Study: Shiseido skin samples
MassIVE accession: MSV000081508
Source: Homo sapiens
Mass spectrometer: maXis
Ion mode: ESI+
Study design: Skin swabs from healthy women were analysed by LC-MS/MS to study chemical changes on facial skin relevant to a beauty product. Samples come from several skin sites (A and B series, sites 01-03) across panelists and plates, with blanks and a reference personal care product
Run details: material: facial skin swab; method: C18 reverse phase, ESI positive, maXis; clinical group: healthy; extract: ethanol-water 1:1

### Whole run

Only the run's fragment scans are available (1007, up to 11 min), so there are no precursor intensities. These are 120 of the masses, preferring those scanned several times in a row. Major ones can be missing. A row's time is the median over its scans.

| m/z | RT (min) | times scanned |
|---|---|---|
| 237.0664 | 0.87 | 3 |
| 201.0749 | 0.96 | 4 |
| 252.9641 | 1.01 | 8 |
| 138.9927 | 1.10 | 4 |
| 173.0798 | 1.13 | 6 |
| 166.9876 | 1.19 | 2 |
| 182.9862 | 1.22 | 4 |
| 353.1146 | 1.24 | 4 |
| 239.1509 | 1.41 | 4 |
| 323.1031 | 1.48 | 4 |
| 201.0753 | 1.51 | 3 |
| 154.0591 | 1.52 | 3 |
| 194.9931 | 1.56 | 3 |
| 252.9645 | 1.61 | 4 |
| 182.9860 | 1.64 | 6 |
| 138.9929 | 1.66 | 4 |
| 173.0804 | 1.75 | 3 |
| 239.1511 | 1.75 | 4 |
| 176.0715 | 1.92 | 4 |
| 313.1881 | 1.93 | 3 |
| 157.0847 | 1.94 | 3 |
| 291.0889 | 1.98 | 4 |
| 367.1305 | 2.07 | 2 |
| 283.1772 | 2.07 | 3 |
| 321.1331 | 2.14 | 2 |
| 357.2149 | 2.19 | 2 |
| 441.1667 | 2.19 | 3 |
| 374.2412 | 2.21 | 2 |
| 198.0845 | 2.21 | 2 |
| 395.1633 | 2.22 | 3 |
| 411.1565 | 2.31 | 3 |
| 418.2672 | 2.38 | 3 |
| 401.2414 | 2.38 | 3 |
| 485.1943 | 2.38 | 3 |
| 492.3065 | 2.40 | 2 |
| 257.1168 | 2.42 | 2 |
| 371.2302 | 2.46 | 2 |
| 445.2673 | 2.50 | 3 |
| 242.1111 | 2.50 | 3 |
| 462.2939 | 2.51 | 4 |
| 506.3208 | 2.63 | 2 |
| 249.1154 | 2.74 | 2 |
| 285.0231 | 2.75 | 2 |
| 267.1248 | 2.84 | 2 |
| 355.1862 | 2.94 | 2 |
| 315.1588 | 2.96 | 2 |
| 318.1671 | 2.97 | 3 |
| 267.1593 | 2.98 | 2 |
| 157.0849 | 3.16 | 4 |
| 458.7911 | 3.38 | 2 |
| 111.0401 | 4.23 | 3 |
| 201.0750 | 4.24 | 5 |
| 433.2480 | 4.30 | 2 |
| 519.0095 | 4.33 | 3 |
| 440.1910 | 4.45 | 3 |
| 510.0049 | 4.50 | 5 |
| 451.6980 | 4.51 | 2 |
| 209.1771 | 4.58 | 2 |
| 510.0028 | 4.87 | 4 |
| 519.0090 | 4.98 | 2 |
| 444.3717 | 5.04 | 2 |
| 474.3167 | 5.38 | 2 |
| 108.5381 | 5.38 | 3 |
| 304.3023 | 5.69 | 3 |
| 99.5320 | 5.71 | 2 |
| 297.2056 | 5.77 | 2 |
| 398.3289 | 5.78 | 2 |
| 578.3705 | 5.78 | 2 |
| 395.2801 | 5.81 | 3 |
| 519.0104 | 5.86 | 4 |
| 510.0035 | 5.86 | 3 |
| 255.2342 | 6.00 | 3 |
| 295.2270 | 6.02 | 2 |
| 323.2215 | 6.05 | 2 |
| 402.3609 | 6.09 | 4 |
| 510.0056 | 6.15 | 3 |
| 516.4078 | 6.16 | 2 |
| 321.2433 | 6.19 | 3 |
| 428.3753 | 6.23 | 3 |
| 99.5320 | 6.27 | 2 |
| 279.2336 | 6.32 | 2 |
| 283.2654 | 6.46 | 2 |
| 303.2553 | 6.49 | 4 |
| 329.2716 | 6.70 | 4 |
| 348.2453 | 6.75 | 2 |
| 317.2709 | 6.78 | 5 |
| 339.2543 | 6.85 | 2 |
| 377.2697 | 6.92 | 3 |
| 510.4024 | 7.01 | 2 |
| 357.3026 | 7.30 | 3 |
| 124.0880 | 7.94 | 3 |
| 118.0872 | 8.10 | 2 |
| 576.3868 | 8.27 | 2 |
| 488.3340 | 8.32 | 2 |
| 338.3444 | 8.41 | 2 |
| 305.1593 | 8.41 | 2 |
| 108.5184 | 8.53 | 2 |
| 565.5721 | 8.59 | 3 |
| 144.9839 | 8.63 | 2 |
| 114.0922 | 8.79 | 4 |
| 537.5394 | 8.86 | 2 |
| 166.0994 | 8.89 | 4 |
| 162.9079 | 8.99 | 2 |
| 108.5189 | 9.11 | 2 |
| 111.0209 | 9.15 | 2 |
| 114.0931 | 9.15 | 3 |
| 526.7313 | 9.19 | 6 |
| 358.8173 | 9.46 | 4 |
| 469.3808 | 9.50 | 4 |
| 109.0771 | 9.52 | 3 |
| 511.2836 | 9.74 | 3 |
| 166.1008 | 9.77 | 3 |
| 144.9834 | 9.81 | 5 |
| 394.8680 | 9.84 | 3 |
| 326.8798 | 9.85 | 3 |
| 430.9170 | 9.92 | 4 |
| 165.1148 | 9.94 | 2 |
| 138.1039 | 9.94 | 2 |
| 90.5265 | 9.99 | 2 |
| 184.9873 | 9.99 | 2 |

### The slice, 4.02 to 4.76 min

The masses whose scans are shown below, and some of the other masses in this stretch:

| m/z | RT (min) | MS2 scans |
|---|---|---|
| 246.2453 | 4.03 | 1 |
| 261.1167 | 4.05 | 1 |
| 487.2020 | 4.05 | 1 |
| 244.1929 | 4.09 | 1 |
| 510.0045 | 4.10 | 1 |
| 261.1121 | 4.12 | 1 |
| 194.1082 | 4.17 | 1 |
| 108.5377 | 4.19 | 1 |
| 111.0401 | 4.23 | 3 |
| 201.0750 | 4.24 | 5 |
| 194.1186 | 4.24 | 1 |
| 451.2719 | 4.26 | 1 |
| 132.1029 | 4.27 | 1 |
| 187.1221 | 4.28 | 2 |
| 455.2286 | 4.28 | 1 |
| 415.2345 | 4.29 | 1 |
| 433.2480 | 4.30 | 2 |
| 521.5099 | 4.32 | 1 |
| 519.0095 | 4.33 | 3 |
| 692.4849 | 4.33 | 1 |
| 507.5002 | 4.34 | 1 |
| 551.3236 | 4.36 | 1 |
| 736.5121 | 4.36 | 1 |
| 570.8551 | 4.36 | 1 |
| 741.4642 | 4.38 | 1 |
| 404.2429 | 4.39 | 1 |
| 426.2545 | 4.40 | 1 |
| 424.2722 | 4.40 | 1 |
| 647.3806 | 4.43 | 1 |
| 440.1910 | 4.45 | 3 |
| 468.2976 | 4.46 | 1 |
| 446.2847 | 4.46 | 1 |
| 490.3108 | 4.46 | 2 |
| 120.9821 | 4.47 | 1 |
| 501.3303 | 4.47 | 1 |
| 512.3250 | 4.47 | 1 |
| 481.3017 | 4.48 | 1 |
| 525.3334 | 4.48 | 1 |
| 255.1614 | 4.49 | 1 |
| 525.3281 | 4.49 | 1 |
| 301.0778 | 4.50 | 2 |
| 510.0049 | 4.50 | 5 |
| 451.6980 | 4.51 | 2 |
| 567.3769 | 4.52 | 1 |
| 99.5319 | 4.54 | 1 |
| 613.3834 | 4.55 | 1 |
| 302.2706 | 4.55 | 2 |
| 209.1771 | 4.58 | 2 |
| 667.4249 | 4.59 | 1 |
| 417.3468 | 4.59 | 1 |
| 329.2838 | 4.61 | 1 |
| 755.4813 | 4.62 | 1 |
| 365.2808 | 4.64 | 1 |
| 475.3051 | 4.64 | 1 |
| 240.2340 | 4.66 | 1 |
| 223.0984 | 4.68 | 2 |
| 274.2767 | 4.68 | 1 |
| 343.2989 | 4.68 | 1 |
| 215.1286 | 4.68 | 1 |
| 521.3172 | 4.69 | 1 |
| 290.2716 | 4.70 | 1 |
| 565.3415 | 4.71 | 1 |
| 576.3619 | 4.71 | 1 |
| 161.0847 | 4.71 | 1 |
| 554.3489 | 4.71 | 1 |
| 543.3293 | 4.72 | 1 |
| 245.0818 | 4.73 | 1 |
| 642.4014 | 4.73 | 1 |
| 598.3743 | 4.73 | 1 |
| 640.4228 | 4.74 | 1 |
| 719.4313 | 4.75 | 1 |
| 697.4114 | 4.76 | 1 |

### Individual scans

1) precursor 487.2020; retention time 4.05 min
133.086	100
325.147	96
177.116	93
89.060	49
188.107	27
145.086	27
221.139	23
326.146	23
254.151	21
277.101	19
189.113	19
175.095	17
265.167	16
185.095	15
Neutral losses: C6H10O5 to 325.147. Low-mass fragments fit 89.060 C4H9O2+. No confident formula. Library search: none.

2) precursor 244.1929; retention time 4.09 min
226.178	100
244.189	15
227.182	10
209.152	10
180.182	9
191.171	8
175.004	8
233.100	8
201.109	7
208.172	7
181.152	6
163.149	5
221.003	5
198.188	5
Tentative composition C13H26NO3+. A better scan would help confirm this.
Assigned peaks: 244.189 = precursor | 226.178 = C13H24NO2+ (H2O lost) | 209.152 = C13H21O2+ (H2O + NH3 lost) | 208.172 = C13H22NO+ (2 H2O lost) | 163.149 = C12H19+

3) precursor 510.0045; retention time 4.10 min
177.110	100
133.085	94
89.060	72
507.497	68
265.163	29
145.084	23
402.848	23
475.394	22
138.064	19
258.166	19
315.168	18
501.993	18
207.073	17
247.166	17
Low-mass fragments fit 89.060 C4H9O2+. No confident formula. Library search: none.

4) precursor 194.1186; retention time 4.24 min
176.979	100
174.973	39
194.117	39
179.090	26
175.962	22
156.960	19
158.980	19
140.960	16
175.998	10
Tentative composition C11H16NO2+. A better scan would help confirm this. Some main peaks are unassigned, so the spectrum may be mixed.

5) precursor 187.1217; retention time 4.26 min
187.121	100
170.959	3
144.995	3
Ion formula C10H16N2Na+; adduct and structure open. Another ion of the same compound would help confirm this.

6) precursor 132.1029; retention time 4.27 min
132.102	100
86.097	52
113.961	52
Ion C6H14NO2+, likely [M+H]+ of C6H13NO2; structure open. Likely class: Carboxylic acids and derivatives. A better scan would help confirm this.
Chance of each structure for C6H13NO2 [M+H]+: 44% Leucine, CC(C)CC(N)C(=O)O | 9% Isoleucine, CCC(C)C(N)C(=O)O | 47% none of these
Assigned peaks: 132.102 = precursor | 86.097 = C5H12N+ (CH2O2 lost)

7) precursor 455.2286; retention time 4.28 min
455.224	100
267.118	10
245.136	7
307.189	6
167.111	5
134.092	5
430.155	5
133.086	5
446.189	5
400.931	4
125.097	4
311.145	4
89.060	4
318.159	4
Ion formula C21H36NaO9+; adduct and structure open. Another ion of the same compound would help confirm this.

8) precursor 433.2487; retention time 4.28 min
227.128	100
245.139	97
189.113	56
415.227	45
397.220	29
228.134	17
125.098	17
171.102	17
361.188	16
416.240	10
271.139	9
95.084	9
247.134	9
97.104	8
Tentative composition C21H37O9+.
Assigned peaks: 397.220 = C21H33O7+ (2 H2O lost) | 361.188 = C17H29O8+ (C4H8O lost) | 271.139 = C10H23O8+ | 245.139 = C12H21O5+ | 227.128 = C12H19O4+ | 189.113 = C9H17O4+ | 171.102 = C9H15O3+ | 125.098 = C8H13O+ | 95.084 = C7H11+

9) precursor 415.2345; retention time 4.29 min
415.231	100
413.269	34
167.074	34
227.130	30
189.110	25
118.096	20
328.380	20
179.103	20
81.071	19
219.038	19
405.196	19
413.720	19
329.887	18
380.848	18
Tentative composition C21H35O8+. Another ion of the same compound would help confirm this. Some main peaks are unassigned, so the spectrum may be mixed.

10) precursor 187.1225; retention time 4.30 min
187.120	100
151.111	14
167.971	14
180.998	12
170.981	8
Tentative composition C10H16N2Na+. Another ion of the same compound would help confirm this.

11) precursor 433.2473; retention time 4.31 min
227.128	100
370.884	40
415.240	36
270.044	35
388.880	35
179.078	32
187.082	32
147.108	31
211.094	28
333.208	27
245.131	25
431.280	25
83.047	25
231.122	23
Tentative composition C21H37O9+. A better scan would help confirm this. Some main peaks are unassigned, so the spectrum may be mixed.

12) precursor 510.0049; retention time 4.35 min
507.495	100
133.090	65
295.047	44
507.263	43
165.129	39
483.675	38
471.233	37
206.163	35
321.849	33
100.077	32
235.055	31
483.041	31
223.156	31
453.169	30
Low-mass fragments fit 165.129 C11H17O+. No confident formula. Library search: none.

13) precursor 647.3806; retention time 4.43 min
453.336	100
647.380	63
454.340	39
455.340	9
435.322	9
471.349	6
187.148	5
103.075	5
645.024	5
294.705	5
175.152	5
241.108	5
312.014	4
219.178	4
Tentatively CC1(C(=O)O)CCC2(C)CCC3(C)C(=CC(=O)C4C5(C)CCC(OC6OC(C(=O)O)C(O)C(O)C6O)C(C)(C)C5CCC43C)C2C1 or a related isomer (C36H54O10, [M+H]+).
Assigned peaks: 647.380 = precursor | 471.349 = C30H47O4+ | 453.336 = C30H45O3+ | 435.322 = C30H43O2+ | 241.108 = C12H17O5+ | 187.148 = C14H19+ | 103.075 = C5H11O2+

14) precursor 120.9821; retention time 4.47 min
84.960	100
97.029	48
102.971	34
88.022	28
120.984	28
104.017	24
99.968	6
Reads as inorganic or metal-containing ion. A better scan would help confirm this.

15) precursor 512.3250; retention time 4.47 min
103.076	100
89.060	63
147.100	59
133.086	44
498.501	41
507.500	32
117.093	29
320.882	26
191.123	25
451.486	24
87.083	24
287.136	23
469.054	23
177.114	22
Low-mass fragments fit 117.093 C6H13O2+, 89.060 C4H9O2+. Candidate ion formulas, none certain: C27H46NO8+, score 0.09. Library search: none.

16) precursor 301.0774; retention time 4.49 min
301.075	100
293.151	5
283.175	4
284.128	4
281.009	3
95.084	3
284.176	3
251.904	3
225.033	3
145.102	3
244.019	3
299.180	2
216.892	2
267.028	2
Tentative composition C18H15NaOP+. Another ion of the same compound would help confirm this.

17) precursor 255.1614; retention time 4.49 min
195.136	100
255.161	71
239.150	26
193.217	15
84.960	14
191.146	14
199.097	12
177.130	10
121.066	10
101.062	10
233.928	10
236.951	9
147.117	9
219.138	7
Ion C14H23O4+, likely [M+H]+ of C14H22O4; structure open. A better scan would help confirm this.
Assigned peaks: 255.161 = precursor | 219.138 = C14H19O2+ (2 H2O lost) | 199.097 = C10H15O4+ (C4H8 lost) | 195.136 = C12H19O2+ (C2H4O2 lost) | 147.117 = C11H15+ | 121.066 = C8H9O+

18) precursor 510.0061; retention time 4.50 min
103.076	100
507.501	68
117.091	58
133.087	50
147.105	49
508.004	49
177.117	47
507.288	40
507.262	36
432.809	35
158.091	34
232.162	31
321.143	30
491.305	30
No confident formula. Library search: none.

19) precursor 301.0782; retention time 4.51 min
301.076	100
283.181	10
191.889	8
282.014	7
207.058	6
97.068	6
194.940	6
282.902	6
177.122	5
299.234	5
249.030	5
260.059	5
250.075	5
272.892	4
Tentative composition C18H15NaOP+. Another ion of the same compound would help confirm this.

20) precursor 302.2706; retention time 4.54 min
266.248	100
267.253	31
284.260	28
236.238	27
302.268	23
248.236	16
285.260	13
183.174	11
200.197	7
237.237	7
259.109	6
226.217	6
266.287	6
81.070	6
A weak lead: SPB 17:1;O3, C17H35NO3, [M+H]+.
Assigned peaks: 302.268 = precursor | 284.260 = C17H34NO2+ (H2O lost) | 266.248 = C17H32NO+ (2 H2O lost) | 248.236 = C17H30N+ (3 H2O lost) | 236.238 = C16H30N+ | 226.217 = C14H28NO+ (C3H8O2 lost) | 183.174 = C12H23O+ | 81.070 = C6H9+

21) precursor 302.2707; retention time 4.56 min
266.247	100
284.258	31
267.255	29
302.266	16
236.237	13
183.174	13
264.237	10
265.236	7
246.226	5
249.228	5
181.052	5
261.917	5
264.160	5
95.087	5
Ion C17H36NO3+, likely [M+H]+ of C17H35NO3; structure open. A better scan would help confirm this.
Assigned peaks: 302.266 = precursor | 284.258 = C17H34NO2+ (H2O lost) | 266.247 = C17H32NO+ (2 H2O lost) | 236.237 = C16H30N+ | 183.174 = C12H23O+ | 95.087 = C7H11+

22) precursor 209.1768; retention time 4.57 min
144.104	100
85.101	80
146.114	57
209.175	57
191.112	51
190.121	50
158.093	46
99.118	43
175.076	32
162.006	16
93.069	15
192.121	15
No confident formula. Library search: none.

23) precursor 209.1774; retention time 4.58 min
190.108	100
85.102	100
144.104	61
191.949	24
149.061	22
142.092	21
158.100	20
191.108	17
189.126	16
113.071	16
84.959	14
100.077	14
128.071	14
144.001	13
No confident formula. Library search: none.

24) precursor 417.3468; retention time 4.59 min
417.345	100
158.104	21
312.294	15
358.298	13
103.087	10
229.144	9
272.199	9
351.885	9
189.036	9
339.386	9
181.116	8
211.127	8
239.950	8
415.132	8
Low-mass fragments fit 103.087 C4H11N2O+. Candidate ion formulas, none certain: C26H45N2O2+, score 0.11. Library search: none.

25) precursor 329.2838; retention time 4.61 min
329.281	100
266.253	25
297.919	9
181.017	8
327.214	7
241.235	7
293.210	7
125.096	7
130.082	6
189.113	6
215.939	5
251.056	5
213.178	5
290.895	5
Tentative composition C18H37N2O3+. A better scan would help confirm this.

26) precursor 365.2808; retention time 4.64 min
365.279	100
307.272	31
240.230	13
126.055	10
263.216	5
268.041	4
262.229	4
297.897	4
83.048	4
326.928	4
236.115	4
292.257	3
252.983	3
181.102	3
[M+Na]+ of C19H38N2O3: Lauramidopropyl betaine, CCCCCCCCCCCC(=O)NCCC[N+](C)(C)CC(=O)[O-], or an isomer much like it. A better scan would help confirm this.
Assigned peaks: 365.279 = precursor | 240.230 = C15H30NO+ | 126.055 = C6H8NO2+

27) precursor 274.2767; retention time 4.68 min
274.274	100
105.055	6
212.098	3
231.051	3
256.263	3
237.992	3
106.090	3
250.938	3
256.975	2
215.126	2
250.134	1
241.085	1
Tentative composition C16H36NO2+. A better scan would help confirm this.

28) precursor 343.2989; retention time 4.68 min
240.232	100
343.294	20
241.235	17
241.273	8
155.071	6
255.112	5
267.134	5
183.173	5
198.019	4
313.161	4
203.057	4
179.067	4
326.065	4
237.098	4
Appears at about the same time as scan 26, and the two masses fit one molecule, C19H38N2O3, as [M+Na]+ there and [M+H]+ here. So this ion is probably C19H39N2O3+.
Assigned peaks: 343.294 = precursor | 240.232 = C15H30NO+ | 183.173 = C12H23O+ | 155.071 = C8H11O3+

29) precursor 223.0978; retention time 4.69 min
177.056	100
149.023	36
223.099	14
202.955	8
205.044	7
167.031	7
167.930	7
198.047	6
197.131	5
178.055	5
[M+H]+ of C12H14O4, probably Diethyl phthalate, CCOC(=O)c1ccccc1C(=O)OCC. A better scan would help confirm this.
Chance of each structure for C12H14O4 [M+H]+: 89% Diethyl phthalate, CCOC(=O)c1ccccc1C(=O)OCC | 11% none of these
Assigned peaks: 223.099 = precursor | 177.056 = C10H9O3+ (C2H6O lost) | 149.023 = C8H5O3+ (C4H10O lost)

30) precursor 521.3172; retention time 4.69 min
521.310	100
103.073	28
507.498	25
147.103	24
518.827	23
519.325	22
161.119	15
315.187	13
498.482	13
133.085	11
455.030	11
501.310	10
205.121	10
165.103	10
Neutral losses: HF to 501.310. No confident formula. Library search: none.

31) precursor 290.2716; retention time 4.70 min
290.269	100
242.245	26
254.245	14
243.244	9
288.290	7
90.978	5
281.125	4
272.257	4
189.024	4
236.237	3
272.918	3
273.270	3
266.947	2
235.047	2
Tentative composition C16H36NO3+. A better scan would help confirm this.

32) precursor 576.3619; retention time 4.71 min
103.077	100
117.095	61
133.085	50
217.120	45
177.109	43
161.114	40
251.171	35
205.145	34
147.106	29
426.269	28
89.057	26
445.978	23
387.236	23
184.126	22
Ion formula C25H54NO13+; adduct and structure open. A better scan would help confirm this.

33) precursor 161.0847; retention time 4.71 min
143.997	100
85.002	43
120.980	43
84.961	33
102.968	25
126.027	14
Probably not a sample metabolite as such: calcium adduct ion, CaC6H17O2+.

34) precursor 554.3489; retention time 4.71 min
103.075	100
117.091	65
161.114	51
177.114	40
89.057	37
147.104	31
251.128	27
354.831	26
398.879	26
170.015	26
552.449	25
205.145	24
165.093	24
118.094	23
No confident formula. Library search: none.

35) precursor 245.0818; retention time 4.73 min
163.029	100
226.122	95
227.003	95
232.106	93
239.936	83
Comes out with scan 29, and the two masses fit one molecule, C12H14O4, as [M+H]+ there and [M+Na]+ here. So this ion is probably C12H14NaO4+.

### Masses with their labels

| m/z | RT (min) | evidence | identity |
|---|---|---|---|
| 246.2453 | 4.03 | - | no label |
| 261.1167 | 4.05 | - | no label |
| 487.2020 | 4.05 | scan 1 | no label |
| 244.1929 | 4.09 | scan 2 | tentatively C13H26NO3+ |
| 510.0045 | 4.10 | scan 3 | no label |
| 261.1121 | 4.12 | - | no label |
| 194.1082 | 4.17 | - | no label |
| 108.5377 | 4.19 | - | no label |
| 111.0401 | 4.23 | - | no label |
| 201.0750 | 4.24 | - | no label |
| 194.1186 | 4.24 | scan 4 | tentatively C11H16NO2+ (the spectrum may be mixed) |
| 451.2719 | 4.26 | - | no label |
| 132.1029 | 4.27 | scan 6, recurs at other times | probably C6H13NO2 [M+H]+ (perhaps background, or a peak's tail) |
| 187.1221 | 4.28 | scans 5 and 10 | probably C10H16N2Na+ |
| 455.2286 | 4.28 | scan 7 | probably C21H36NaO9+ |
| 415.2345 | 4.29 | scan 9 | tentatively C21H35O8+ (the spectrum may be mixed) |
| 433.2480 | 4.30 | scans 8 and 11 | tentatively C21H37O9+ |
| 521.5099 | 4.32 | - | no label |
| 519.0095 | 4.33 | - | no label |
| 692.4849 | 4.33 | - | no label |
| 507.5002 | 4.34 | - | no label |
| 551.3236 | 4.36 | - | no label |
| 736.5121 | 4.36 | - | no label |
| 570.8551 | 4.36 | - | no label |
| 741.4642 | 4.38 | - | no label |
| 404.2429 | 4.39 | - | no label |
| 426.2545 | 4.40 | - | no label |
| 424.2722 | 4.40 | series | likely an ethoxylated polymer, in a series 44.026 Da apart in neutral mass |
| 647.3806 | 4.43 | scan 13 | tentatively CC1(C(=O)O)CCC2(C)CCC3(C)C(=CC(=O)C4C5(C)CCC(OC6OC(C(=O)O)C(O)C(O)C6O)C(C)(C)C5CCC43C)C2C1 or an isomer, C36H54O10 [M+H]+ |
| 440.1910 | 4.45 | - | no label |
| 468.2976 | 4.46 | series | likely an ethoxylated polymer, in a series 44.026 Da apart in neutral mass |
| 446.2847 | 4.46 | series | likely an ethoxylated polymer, in a series 44.026 Da apart in neutral mass |
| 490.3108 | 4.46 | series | likely an ethoxylated polymer, in a series 44.026 Da apart in neutral mass |
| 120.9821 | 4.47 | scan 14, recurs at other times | probably an inorganic or metal-containing ion (perhaps background, or a peak's tail) |
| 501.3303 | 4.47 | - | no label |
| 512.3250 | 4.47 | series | likely an ethoxylated polymer, in a series 44.026 Da apart in neutral mass |
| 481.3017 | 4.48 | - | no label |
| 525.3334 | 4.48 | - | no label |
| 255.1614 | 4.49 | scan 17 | probably C14H22O4 [M+H]+ |
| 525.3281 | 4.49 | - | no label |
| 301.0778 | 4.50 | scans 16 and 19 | tentatively C18H15NaOP+ |
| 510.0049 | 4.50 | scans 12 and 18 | no label |
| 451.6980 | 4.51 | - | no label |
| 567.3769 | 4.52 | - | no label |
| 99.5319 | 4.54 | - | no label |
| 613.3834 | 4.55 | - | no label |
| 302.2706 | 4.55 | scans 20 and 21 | tentatively SPB 17:1;O3, C17H35NO3 [M+H]+ |
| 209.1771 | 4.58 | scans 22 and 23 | no label |
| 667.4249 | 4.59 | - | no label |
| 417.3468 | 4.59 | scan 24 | no label |
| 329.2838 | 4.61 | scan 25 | tentatively C18H37N2O3+ |
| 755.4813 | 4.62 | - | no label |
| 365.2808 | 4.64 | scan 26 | likely Lauramidopropyl betaine or an isomer, C19H38N2O3 [M+Na]+, usually a lab contaminant |
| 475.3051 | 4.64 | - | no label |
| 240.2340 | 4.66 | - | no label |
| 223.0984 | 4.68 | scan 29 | likely Diethyl phthalate, C12H14O4 [M+H]+, usually a lab contaminant |
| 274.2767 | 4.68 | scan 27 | tentatively C16H36NO2+ |
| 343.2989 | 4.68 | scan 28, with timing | probably [M+H]+ of the molecule that gives 365.2808 (likely Lauramidopropyl betaine or an isomer), usually a lab contaminant |
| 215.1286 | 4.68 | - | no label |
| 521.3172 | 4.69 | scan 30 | no label |
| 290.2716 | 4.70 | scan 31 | tentatively C16H36NO3+ |
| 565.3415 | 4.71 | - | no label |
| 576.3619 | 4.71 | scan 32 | probably C25H54NO13+ |
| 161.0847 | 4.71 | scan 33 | probably a calcium adduct ion |
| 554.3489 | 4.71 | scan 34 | no label |
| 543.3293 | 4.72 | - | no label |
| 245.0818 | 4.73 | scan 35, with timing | probably [M+Na]+ of the molecule that gives 223.0984 (likely Diethyl phthalate), usually a lab contaminant |
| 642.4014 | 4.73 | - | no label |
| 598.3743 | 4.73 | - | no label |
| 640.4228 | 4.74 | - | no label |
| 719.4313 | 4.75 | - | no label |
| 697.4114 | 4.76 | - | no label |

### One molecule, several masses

- At 4.64 min, 2 masses probably come from one molecule, likely Lauramidopropyl betaine or an isomer (C19H38N2O3), usually a lab contaminant: 365.2808 [M+Na]+ and 343.2989 [M+H]+.
- At 4.68 min, 2 masses probably come from one molecule, likely Diethyl phthalate (C12H14O4), usually a lab contaminant: 223.0984 [M+H]+ and 245.0818 [M+Na]+.